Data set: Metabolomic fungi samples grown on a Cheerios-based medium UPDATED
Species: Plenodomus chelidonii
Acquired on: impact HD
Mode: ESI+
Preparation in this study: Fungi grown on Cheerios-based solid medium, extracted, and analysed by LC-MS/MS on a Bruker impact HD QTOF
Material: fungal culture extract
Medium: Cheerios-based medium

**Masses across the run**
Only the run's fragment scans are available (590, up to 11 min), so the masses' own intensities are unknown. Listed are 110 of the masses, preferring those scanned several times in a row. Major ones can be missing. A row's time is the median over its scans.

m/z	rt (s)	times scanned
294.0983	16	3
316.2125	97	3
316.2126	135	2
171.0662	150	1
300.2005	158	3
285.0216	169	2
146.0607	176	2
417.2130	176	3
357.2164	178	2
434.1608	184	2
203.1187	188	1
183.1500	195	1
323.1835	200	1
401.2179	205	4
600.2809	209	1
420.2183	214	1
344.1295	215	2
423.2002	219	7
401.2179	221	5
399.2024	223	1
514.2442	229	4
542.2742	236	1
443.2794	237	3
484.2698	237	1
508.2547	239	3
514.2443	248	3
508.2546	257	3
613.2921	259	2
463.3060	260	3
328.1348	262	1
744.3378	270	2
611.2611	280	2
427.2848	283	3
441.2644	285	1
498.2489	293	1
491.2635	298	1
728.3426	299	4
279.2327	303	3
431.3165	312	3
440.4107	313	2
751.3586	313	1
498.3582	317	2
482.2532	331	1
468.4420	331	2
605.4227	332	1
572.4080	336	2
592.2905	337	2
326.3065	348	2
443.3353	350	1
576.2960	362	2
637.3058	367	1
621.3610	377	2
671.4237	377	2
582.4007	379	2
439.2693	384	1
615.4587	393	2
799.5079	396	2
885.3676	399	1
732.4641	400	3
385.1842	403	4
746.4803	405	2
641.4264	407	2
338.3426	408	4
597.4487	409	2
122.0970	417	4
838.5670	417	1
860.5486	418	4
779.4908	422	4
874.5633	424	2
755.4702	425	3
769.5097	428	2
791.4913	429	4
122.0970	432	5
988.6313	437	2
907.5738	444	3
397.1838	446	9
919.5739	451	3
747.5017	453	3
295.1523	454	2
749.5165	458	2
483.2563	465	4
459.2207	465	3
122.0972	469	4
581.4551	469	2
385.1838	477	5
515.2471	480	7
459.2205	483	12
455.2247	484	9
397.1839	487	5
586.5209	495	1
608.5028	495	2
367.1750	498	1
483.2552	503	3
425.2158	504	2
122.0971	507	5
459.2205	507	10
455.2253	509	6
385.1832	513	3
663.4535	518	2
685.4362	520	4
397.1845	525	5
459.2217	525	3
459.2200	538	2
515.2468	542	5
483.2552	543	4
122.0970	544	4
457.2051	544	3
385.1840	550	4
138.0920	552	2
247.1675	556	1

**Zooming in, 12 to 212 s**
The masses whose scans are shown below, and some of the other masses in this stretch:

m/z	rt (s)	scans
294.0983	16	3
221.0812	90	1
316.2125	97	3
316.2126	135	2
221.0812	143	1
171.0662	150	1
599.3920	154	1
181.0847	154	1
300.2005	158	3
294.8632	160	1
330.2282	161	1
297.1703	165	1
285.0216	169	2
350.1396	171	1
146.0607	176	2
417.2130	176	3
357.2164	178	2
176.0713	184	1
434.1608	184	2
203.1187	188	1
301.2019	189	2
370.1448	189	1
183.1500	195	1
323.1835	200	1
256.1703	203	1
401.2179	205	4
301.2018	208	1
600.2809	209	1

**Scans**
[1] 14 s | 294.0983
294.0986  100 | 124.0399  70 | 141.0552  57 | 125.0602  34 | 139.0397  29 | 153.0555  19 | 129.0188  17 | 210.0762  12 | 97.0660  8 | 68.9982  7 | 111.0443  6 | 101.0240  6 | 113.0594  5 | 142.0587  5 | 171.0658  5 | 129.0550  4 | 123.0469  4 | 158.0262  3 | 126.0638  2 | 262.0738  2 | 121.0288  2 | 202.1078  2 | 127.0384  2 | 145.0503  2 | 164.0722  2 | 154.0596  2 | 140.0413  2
Ranked ion formulas (unconfirmed): C14H16NO6+ 0.86. Top candidate: [M+H]+ of C14H15NO6. If C14H16NO6+: fragment formulas: 210.0762 C10H12NO4+, 171.0658 C8H11O4+, 153.0555 C8H9O3+, 141.0552 C7H9O3+, 139.0397 C7H7O3+, 129.0550 C6H9O3+, 129.0188 C5H5O4+, 125.0602 C7H9O2+, 124.0399 C6H6NO2+, 113.0594 C6H9O2+, 111.0443 C6H7O2+, 101.0240 C4H5O3+, 97.0660 C6H9O+, 68.9982 C3HO2+. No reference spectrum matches.

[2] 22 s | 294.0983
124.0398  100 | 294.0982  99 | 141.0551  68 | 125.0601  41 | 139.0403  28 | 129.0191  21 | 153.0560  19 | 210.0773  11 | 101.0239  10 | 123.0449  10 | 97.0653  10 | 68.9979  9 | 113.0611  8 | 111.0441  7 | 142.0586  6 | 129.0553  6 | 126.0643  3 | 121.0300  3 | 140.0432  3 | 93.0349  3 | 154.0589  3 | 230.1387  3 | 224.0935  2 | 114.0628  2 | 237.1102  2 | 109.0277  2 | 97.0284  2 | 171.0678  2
Ranked ion formulas (unconfirmed): C14H16NO6+ 0.85. Top candidate: [M+H]+ of C14H15NO6. If C14H16NO6+: fragment formulas: 210.0773 C10H12NO4+, 153.0560 C8H9O3+, 141.0551 C7H9O3+, 139.0403 C7H7O3+, 129.0553 C6H9O3+, 129.0191 C5H5O4+, 125.0601 C7H9O2+, 124.0398 C6H6NO2+, 113.0611 C6H9O2+, 111.0441 C6H7O2+, 101.0239 C4H5O3+, 97.0653 C6H9O+, 68.9979 C3HO2+. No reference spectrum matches.

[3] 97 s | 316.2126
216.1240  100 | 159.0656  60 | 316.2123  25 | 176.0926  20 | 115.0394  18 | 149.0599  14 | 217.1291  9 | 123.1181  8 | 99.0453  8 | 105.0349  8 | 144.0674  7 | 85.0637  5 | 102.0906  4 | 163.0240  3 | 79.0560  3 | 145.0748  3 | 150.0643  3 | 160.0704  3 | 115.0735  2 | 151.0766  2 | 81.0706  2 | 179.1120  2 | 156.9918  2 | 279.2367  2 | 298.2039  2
Ion C16H30NO5+, likely [M+H]+ of C16H29NO5; structure open. Estimated probability 0.97.
Peaks:
  99.0453 C5H7O2+
  105.0349 C7H5O+
  115.0394 C5H7O3+
  123.1181 C9H15+
  149.0599 C9H9O2+
  159.0656 C7H11O4+
  176.0926 C7H14NO4+
  216.1240 C10H18NO4+
  316.2123 C16H30NO5+ precursor
Chance of each structure for C16H29NO5 [M+H]+:
  63% COC(=O)CCC(=O)OCCN1C(C)(C)CC(O)CC1(C)C
  6% C=C(CC(=O)OC)OOCCN1C(C)(C)CC(O)CC1(C)C
  3% COC(=O)CCC(=O)OCCN1C(C)(C)CCC(O)C1(C)C
  28% other

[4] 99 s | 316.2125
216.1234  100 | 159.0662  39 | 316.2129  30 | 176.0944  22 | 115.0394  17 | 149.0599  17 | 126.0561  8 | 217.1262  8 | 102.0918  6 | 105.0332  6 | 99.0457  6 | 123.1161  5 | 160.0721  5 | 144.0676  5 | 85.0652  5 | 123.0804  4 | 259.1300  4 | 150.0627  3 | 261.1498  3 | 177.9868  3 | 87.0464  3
Ion C16H30NO5+, likely [M+H]+ of C16H29NO5; structure open. Estimated probability 0.96.
Peaks:
  85.0652 C5H9O+
  102.0918 C5H12NO+
  105.0332 C7H5O+
  115.0394 C5H7O3+
  123.0804 C8H11O+
  126.0561 C6H8NO2+
  149.0599 C9H9O2+
  159.0662 C7H11O4+
  216.1234 C10H18NO4+
  316.2129 C16H30NO5+ precursor
Chance of each structure for C16H29NO5 [M+H]+:
  62% COC(=O)CCC(=O)OCCN1C(C)(C)CC(O)CC1(C)C
  6% C=C(CC(=O)OC)OOCCN1C(C)(C)CC(O)CC1(C)C
  3% COC(=O)CCC(=O)OCCN1C(C)(C)CCC(O)C1(C)C
  29% other

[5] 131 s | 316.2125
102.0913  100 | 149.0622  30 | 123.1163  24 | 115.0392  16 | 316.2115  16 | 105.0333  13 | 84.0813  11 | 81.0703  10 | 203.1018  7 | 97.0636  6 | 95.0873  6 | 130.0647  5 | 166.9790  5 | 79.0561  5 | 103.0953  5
Ion C16H30NO5+, likely [M+H]+ of C16H29NO5; structure open. This scan alone may not settle the call. Estimated probability 0.85.
Peaks:
  81.0703 C6H9+
  84.0813 C5H10N+
  102.0913 C5H12NO+
  105.0333 C7H5O+
  115.0392 C5H7O3+
  316.2115 C16H30NO5+ precursor
Chance of each structure for C16H29NO5 [M+H]+:
  9% COC(=O)CCC(=O)OCCN1C(C)(C)CC(O)CC1(C)C
  3% CC1(C)CC(OC(=O)CCCC(=O)O)CC(C)(C)N1CCO (in silico)
  88% other

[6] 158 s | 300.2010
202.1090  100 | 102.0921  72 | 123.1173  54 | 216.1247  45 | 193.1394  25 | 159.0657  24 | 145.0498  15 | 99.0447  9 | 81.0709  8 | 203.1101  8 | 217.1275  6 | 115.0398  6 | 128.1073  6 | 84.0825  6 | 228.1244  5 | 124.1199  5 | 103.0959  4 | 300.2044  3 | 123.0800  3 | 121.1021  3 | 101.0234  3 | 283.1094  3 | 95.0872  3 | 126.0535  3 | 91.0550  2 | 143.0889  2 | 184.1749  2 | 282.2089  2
Reads as magnesium adduct ion (MgC12H31NO4Na+). Estimated probability 0.56.

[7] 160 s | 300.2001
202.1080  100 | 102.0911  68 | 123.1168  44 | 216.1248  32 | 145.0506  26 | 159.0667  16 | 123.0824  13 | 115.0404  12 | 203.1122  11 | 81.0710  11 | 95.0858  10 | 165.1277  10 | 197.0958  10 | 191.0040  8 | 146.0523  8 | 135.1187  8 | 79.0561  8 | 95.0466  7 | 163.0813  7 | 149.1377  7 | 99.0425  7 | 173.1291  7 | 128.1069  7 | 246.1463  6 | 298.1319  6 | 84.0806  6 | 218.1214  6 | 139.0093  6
Reads as magnesium adduct ion (MgC12H31NO4Na+). Estimated probability 0.56.

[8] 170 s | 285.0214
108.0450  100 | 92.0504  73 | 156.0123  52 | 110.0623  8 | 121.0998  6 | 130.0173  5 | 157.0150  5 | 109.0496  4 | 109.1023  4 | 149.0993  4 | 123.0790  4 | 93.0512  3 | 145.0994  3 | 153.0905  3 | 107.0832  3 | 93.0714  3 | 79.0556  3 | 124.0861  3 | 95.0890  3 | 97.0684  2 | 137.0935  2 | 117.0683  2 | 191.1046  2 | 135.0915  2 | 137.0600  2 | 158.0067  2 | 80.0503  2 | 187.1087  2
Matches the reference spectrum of Sulfachloropyridazine. Formula C10H9ClN4O2S, ion [M+H]+, structure Nc1ccc(S(=O)(=O)Nc2ccc(Cl)nn2)cc1. Compound class: Benzenoids > Benzene and substituted derivatives.
Peaks:
  80.0503 C5H6N+
  92.0504 C6H6N+ from *c1ccc(N)cc1
  108.0450 C6H6NO+
  130.0173 C4H5ClN3+ from *Nc1ccc(Cl)nn1
  156.0123 C6H6NO2S+ from *S(=O)(=O)c1ccc(N)cc1

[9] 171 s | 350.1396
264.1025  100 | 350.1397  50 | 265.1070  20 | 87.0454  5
Ranked ion formulas (unconfirmed): C13H24N3O6S+ 0.23. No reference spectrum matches.

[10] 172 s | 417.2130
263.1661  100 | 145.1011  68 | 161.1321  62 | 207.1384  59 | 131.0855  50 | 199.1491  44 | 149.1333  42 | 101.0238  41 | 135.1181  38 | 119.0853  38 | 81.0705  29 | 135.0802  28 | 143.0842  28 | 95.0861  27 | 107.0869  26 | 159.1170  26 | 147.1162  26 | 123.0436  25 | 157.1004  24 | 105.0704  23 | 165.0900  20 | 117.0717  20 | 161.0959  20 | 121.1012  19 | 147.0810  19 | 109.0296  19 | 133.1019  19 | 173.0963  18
Ion C20H33O9+, likely [M+H]+ of C20H32O9; structure open. Estimated probability 0.94.
Peaks:
  81.0705 C6H9+
  95.0861 C7H11+
  101.0238 C4H5O3+
  105.0704 C8H9+
  107.0869 C8H11+
  109.0296 C6H5O2+
  119.0853 C9H11+
  121.1012 C9H13+
  131.0855 C10H11+
  133.1019 C10H13+
  135.1181 C10H15+
  145.1011 C11H13+
  147.0810 C10H11O+
  149.1333 C11H17+
  159.1170 C12H15+
  173.0963 C12H13O+
  199.1491 C15H19+
  207.1384 C13H19O2+
  263.1661 C16H23O3+

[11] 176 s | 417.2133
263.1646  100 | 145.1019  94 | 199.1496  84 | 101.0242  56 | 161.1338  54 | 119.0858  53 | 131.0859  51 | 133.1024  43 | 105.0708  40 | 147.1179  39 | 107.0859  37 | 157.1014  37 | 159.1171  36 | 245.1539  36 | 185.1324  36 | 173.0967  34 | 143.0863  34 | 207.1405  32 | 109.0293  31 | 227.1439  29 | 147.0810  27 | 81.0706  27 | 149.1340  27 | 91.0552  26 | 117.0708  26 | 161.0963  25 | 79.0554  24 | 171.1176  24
Ion C20H33O9+, likely [M+H]+ of C20H32O9; structure open. Estimated probability 0.94.
Peaks:
  79.0554 C6H7+
  81.0706 C6H9+
  91.0552 C7H7+
  101.0242 C4H5O3+
  105.0708 C8H9+
  107.0859 C8H11+
  109.0293 C6H5O2+
  117.0708 C9H9+
  119.0858 C9H11+
  131.0859 C10H11+
  133.1024 C10H13+
  143.0863 C11H11+
  145.1019 C11H13+
  147.0810 C10H11O+
  147.1179 C11H15+
  149.1340 C11H17+
  157.1014 C12H13+
  159.1171 C12H15+
  161.0963 C11H13O+
  161.1338 C12H17+
  171.1176 C13H15+
  173.0967 C12H13O+
  199.1496 C15H19+
  227.1439 C16H19O+
  263.1646 C16H23O3+

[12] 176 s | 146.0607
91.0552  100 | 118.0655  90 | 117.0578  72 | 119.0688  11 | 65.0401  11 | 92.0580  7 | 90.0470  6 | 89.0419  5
Ion formula C9H8NO+; adduct and structure open. Estimated probability 1.00.
Peaks:
  91.0552 C7H7+ (loss of C2HNO)
  117.0578 C8H7N+•
  118.0655 C8H8N+ (loss of CO)

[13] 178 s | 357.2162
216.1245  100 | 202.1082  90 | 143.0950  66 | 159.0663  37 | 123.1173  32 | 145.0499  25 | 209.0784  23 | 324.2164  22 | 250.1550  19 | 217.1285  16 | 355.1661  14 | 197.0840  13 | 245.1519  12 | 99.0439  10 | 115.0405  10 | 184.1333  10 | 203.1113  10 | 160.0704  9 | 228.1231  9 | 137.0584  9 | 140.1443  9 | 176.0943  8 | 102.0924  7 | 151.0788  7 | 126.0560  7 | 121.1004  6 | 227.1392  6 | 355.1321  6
Reads as magnesium adduct ion (MgC17H34N2O2Cl+). Estimated probability 0.51.

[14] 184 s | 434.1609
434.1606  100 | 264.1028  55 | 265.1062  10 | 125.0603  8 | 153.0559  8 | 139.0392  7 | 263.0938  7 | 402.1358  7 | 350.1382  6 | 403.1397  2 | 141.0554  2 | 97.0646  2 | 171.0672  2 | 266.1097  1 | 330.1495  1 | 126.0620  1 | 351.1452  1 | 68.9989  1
Neutral losses: CH4O to 402.1358. Fragments with one fitting formula: 153.0559 C8H9O3+, 125.0603 C7H9O2+. Ranked ion formulas (unconfirmed): C17H28N3O8S+ 0.18. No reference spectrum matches.

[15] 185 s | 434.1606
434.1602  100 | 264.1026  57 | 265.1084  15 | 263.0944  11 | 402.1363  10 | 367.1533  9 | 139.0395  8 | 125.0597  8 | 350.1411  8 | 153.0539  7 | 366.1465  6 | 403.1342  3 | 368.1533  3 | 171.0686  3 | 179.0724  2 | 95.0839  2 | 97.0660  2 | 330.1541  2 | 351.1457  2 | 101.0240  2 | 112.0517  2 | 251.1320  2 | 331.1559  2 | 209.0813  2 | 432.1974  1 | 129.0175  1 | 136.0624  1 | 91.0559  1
Neutral losses: CH4O to 402.1363. Ranked ion formulas (unconfirmed): C17H28N3O8S+ 0.18. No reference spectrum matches.

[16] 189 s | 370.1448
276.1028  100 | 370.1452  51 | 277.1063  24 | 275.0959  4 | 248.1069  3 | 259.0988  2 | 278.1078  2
Ranked ion formulas (unconfirmed): C16H24N3O5S+ 0.44. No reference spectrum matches.

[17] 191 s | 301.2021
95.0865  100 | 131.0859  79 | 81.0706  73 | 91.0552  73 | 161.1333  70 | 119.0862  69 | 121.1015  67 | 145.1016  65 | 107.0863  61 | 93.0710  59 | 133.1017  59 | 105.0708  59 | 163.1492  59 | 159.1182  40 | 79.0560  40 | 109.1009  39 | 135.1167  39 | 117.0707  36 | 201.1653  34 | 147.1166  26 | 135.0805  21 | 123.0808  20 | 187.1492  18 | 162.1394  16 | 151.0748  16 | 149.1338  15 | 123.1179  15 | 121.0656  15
Ion C16H29O5+, likely [M+H]+ of C16H28O5; structure open. Estimated probability 0.83.
Peaks:
  81.0706 C6H9+
  91.0552 C7H7+
  93.0710 C7H9+
  95.0865 C7H11+
  105.0708 C8H9+
  107.0863 C8H11+
  109.1009 C8H13+
  117.0707 C9H9+
  119.0862 C9H11+
  121.0656 C8H9O+
  121.1015 C9H13+
  123.0808 C8H11O+
  123.1179 C9H15+
  131.0859 C10H11+
  133.1017 C10H13+
  135.0805 C9H11O+
  135.1167 C10H15+
  145.1016 C11H13+
  147.1166 C11H15+
  149.1338 C11H17+
  159.1182 C12H15+
  161.1333 C12H17+
  163.1492 C12H19+
  187.1492 C14H19+
  201.1653 C15H21+

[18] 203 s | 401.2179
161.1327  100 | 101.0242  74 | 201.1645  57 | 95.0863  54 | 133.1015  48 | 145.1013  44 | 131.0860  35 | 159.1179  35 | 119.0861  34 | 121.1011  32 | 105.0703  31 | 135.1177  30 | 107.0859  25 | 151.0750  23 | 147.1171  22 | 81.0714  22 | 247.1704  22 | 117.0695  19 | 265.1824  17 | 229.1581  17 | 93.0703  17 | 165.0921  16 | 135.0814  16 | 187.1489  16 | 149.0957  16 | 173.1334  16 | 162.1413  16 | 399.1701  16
Ion C20H33O8+, likely [M+H]+ of C20H32O8; structure open. Estimated probability 0.97.
Peaks:
  93.0703 C7H9+
  95.0863 C7H11+
  101.0242 C4H5O3+
  105.0703 C8H9+
  107.0859 C8H11+
  119.0861 C9H11+
  121.1011 C9H13+
  131.0860 C10H11+
  133.1015 C10H13+
  135.0814 C9H11O+
  135.1177 C10H15+
  145.1013 C11H13+
  147.1171 C11H15+
  159.1179 C12H15+
  161.1327 C12H17+
  162.1413 C12H18+•
  165.0921 C10H13O2+
  173.1334 C13H17+
  187.1489 C14H19+
  201.1645 C15H21+
  247.1704 C16H23O2+
  265.1824 C16H25O3+
Chance of each structure for C20H32O8 [M+H]+:
  24% Berkeleylactone G, CC1OC(=O)C=CC(O)C(OC(=O)CCC(=O)O)CCCCCCCCC1O
  9% Mangiferaelactone, CCCCCCCC1OC(=O)CCC(OC(=O)CCC(=O)O)C=CC(O)C1O
  7% Berkeleylactone H, O=C(O)CCC(=O)OC1CCCCCCCCCC(CO)OC(=O)C=CC1O
  60% other

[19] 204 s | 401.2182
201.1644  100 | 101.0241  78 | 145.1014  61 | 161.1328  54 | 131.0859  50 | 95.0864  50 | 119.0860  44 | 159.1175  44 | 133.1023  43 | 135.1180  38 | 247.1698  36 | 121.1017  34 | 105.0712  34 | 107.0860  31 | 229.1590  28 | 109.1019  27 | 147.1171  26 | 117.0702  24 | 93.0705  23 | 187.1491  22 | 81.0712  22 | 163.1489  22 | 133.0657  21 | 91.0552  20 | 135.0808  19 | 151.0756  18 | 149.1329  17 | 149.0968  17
Ion C20H33O8+, likely [M+H]+ of C20H32O8; structure open. Estimated probability 0.97.
Peaks:
  81.0712 C6H9+
  91.0552 C7H7+
  93.0705 C7H9+
  95.0864 C7H11+
  101.0241 C4H5O3+
  105.0712 C8H9+
  107.0860 C8H11+
  109.1019 C8H13+
  117.0702 C9H9+
  119.0860 C9H11+
  121.1017 C9H13+
  131.0859 C10H11+
  133.0657 C9H9O+
  133.1023 C10H13+
  135.0808 C9H11O+
  135.1180 C10H15+
  145.1014 C11H13+
  147.1171 C11H15+
  149.0968 C10H13O+
  149.1329 C11H17+
  151.0756 C9H11O2+
  159.1175 C12H15+
  161.1328 C12H17+
  163.1489 C12H19+
  187.1491 C14H19+
  201.1644 C15H21+
  247.1698 C16H23O2+
Chance of each structure for C20H32O8 [M+H]+:
  24% Berkeleylactone G, CC1OC(=O)C=CC(O)C(OC(=O)CCC(=O)O)CCCCCCCCC1O
  9% Mangiferaelactone, CCCCCCCC1OC(=O)CCC(OC(=O)CCC(=O)O)C=CC(O)C1O
  7% Berkeleylactone H, O=C(O)CCC(=O)OC1CCCCCCCCCC(CO)OC(=O)C=CC1O
  60% other

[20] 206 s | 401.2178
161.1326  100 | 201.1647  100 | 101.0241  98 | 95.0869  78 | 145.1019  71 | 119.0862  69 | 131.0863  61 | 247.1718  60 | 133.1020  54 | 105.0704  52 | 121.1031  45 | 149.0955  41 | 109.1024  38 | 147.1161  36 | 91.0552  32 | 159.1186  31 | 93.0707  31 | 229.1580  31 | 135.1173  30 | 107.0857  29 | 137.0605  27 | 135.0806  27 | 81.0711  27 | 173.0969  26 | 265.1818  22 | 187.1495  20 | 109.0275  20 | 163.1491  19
Ion C20H33O8+, likely [M+H]+ of C20H32O8; structure open. Estimated probability 0.98.
Peaks:
  81.0711 C6H9+
  91.0552 C7H7+
  93.0707 C7H9+
  95.0869 C7H11+
  101.0241 C4H5O3+
  105.0704 C8H9+
  107.0857 C8H11+
  109.1024 C8H13+
  119.0862 C9H11+
  131.0863 C10H11+
  133.1020 C10H13+
  135.0806 C9H11O+
  135.1173 C10H15+
  145.1019 C11H13+
  159.1186 C12H15+
  161.1326 C12H17+
  163.1491 C12H19+
  173.0969 C12H13O+
  187.1495 C14H19+
  201.1647 C15H21+
  265.1818 C16H25O3+
Chance of each structure for C20H32O8 [M+H]+:
  24% Berkeleylactone G, CC1OC(=O)C=CC(O)C(OC(=O)CCC(=O)O)CCCCCCCCC1O
  9% Mangiferaelactone, CCCCCCCC1OC(=O)CCC(OC(=O)CCC(=O)O)C=CC(O)C1O
  7% Berkeleylactone H, O=C(O)CCC(=O)OC1CCCCCCCCCC(CO)OC(=O)C=CC1O
  60% other

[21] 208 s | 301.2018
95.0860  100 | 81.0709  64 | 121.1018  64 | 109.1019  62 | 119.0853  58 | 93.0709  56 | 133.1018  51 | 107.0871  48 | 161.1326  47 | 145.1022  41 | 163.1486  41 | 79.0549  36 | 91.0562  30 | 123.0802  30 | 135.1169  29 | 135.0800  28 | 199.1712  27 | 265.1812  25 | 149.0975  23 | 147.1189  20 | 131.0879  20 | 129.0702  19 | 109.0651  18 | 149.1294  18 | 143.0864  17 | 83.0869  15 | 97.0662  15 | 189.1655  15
Ion C16H29O5+, likely [M+H]+ of C16H28O5; structure open. Estimated probability 0.81.
Peaks:
  79.0549 C6H7+
  81.0709 C6H9+
  83.0869 C6H11+
  93.0709 C7H9+
  95.0860 C7H11+
  97.0662 C6H9O+
  107.0871 C8H11+
  109.0651 C7H9O+
  109.1019 C8H13+
  119.0853 C9H11+
  121.1018 C9H13+
  123.0802 C8H11O+
  129.0702 C10H9+
  133.1018 C10H13+
  135.1169 C10H15+
  143.0864 C11H11+
  145.1022 C11H13+
  149.0975 C10H13O+
  161.1326 C12H17+
  163.1486 C12H19+
  189.1655 C14H21+
  199.1712 C12H23O2+
  265.1812 C16H25O3+ (loss of 2 H2O)

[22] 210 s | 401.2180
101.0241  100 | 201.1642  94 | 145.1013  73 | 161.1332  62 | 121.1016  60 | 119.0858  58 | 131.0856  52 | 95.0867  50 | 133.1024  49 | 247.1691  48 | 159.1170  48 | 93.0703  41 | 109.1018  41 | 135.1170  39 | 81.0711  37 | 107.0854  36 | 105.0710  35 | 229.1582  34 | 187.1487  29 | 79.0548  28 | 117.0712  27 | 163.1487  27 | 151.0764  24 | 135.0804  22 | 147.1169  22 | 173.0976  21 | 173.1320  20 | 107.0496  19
Ion C20H33O8+, likely [M+H]+ of C20H32O8; structure open. Estimated probability 0.97.
Peaks:
  79.0548 C6H7+
  81.0711 C6H9+
  93.0703 C7H9+
  95.0867 C7H11+
  101.0241 C4H5O3+
  105.0710 C8H9+
  107.0496 C7H7O+
  107.0854 C8H11+
  109.1018 C8H13+
  117.0712 C9H9+
  119.0858 C9H11+
  121.1016 C9H13+
  131.0856 C10H11+
  133.1024 C10H13+
  135.0804 C9H11O+
  135.1170 C10H15+
  145.1013 C11H13+
  147.1169 C11H15+
  151.0764 C9H11O2+
  159.1170 C12H15+
  161.1332 C12H17+
  163.1487 C12H19+
  173.0976 C12H13O+
  187.1487 C14H19+
  201.1642 C15H21+
Chance of each structure for C20H32O8 [M+H]+:
  24% Berkeleylactone G, CC1OC(=O)C=CC(O)C(OC(=O)CCC(=O)O)CCCCCCCCC1O
  9% Mangiferaelactone, CCCCCCCC1OC(=O)CCC(OC(=O)CCC(=O)O)C=CC(O)C1O
  7% Berkeleylactone H, O=C(O)CCC(=O)OC1CCCCCCCCCC(CO)OC(=O)C=CC1O
  60% other

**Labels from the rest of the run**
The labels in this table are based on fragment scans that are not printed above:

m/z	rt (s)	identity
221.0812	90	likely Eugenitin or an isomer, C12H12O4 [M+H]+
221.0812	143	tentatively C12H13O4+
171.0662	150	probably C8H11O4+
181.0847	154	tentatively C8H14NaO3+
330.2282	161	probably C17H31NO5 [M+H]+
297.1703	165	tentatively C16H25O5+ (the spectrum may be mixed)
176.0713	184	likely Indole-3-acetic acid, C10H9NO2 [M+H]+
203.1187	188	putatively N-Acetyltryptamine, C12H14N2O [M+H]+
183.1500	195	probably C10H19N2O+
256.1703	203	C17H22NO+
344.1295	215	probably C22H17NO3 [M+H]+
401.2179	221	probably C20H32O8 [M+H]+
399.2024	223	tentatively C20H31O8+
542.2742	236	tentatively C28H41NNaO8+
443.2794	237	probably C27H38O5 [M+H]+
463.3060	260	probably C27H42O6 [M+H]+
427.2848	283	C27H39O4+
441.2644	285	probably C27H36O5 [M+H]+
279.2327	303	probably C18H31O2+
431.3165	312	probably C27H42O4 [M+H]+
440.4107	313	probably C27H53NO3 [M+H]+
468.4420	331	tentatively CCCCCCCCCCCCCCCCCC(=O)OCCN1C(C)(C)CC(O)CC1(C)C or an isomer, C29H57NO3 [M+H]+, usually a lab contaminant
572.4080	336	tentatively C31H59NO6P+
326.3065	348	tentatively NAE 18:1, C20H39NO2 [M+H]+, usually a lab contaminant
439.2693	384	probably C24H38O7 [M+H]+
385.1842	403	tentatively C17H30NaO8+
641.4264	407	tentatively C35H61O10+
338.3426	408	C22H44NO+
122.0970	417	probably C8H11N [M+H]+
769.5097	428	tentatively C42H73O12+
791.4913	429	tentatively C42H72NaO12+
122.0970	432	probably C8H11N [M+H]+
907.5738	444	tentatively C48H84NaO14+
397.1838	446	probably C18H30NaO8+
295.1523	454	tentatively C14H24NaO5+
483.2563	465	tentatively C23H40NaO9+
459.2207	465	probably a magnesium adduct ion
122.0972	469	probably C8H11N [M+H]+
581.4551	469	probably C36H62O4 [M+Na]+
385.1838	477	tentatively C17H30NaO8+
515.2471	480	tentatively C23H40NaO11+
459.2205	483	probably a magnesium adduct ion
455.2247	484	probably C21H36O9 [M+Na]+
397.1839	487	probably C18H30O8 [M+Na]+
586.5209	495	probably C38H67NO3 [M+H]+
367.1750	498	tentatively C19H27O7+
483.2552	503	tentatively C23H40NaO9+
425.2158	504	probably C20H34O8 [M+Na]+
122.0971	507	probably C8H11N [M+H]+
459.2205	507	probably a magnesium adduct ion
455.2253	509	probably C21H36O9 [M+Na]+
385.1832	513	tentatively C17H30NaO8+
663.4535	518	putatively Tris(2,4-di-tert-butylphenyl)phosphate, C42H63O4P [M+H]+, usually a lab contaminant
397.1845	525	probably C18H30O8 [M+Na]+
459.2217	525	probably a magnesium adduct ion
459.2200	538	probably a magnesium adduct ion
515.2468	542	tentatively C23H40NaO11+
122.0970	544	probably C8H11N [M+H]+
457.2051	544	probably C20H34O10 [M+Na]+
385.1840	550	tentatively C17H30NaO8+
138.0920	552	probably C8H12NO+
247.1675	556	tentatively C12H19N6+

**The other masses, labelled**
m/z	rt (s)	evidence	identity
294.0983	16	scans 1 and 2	unassigned
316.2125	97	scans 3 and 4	probably C16H29NO5 [M+H]+
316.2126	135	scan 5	probably C16H29NO5 [M+H]+
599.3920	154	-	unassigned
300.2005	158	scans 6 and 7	probably a magnesium adduct ion
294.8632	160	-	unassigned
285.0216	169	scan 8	putatively Sulfachloropyridazine, C10H9ClN4O2S [M+H]+, often an added standard
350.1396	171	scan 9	unassigned
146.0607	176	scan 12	C9H8NO+
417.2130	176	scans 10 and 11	probably C20H32O9 [M+H]+
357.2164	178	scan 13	probably a magnesium adduct ion
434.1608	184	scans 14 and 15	unassigned
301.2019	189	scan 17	probably C16H28O5 [M+H]+
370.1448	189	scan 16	unassigned
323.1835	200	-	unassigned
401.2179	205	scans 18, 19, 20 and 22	probably C20H32O8 [M+H]+
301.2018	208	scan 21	probably C16H28O5 [M+H]+
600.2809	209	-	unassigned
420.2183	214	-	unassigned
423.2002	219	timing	probably [M+Na]+ of the molecule that gives 401.2179 (C20H32O8)
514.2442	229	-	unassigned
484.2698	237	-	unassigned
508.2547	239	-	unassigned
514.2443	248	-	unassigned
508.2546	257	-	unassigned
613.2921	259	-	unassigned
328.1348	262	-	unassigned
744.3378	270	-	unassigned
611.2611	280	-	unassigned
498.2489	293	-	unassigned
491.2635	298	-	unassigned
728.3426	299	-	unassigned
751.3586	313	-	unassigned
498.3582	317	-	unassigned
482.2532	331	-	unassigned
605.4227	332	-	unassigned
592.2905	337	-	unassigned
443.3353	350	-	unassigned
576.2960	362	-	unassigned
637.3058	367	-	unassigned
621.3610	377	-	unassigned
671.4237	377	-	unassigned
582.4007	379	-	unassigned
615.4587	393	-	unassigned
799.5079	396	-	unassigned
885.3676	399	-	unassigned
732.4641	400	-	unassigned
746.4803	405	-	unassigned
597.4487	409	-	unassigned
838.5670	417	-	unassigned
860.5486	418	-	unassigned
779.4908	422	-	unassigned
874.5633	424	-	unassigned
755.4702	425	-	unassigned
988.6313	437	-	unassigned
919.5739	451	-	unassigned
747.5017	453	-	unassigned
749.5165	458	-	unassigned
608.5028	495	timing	probably [M+Na]+ of the molecule that gives 586.5209 (C38H67NO3)
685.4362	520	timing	probably [M+Na]+ of the molecule that gives 663.4535 (putatively Tris(2,4-di-tert-butylphenyl)phosphate), usually a lab contaminant
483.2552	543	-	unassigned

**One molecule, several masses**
- At 221 s, 2 masses probably come from one molecule, C20H32O8: 401.2179 [M+H]+ and 423.2002 [M+Na]+.
- At 495 s, 2 masses probably come from one molecule, C38H67NO3: 586.5209 [M+H]+ and 608.5028 [M+Na]+.
- At 518 s, 2 masses probably come from one molecule, putatively Tris(2,4-di-tert-butylphenyl)phosphate (C42H63O4P), usually a lab contaminant: 663.4535 [M+H]+ and 685.4362 [M+Na]+.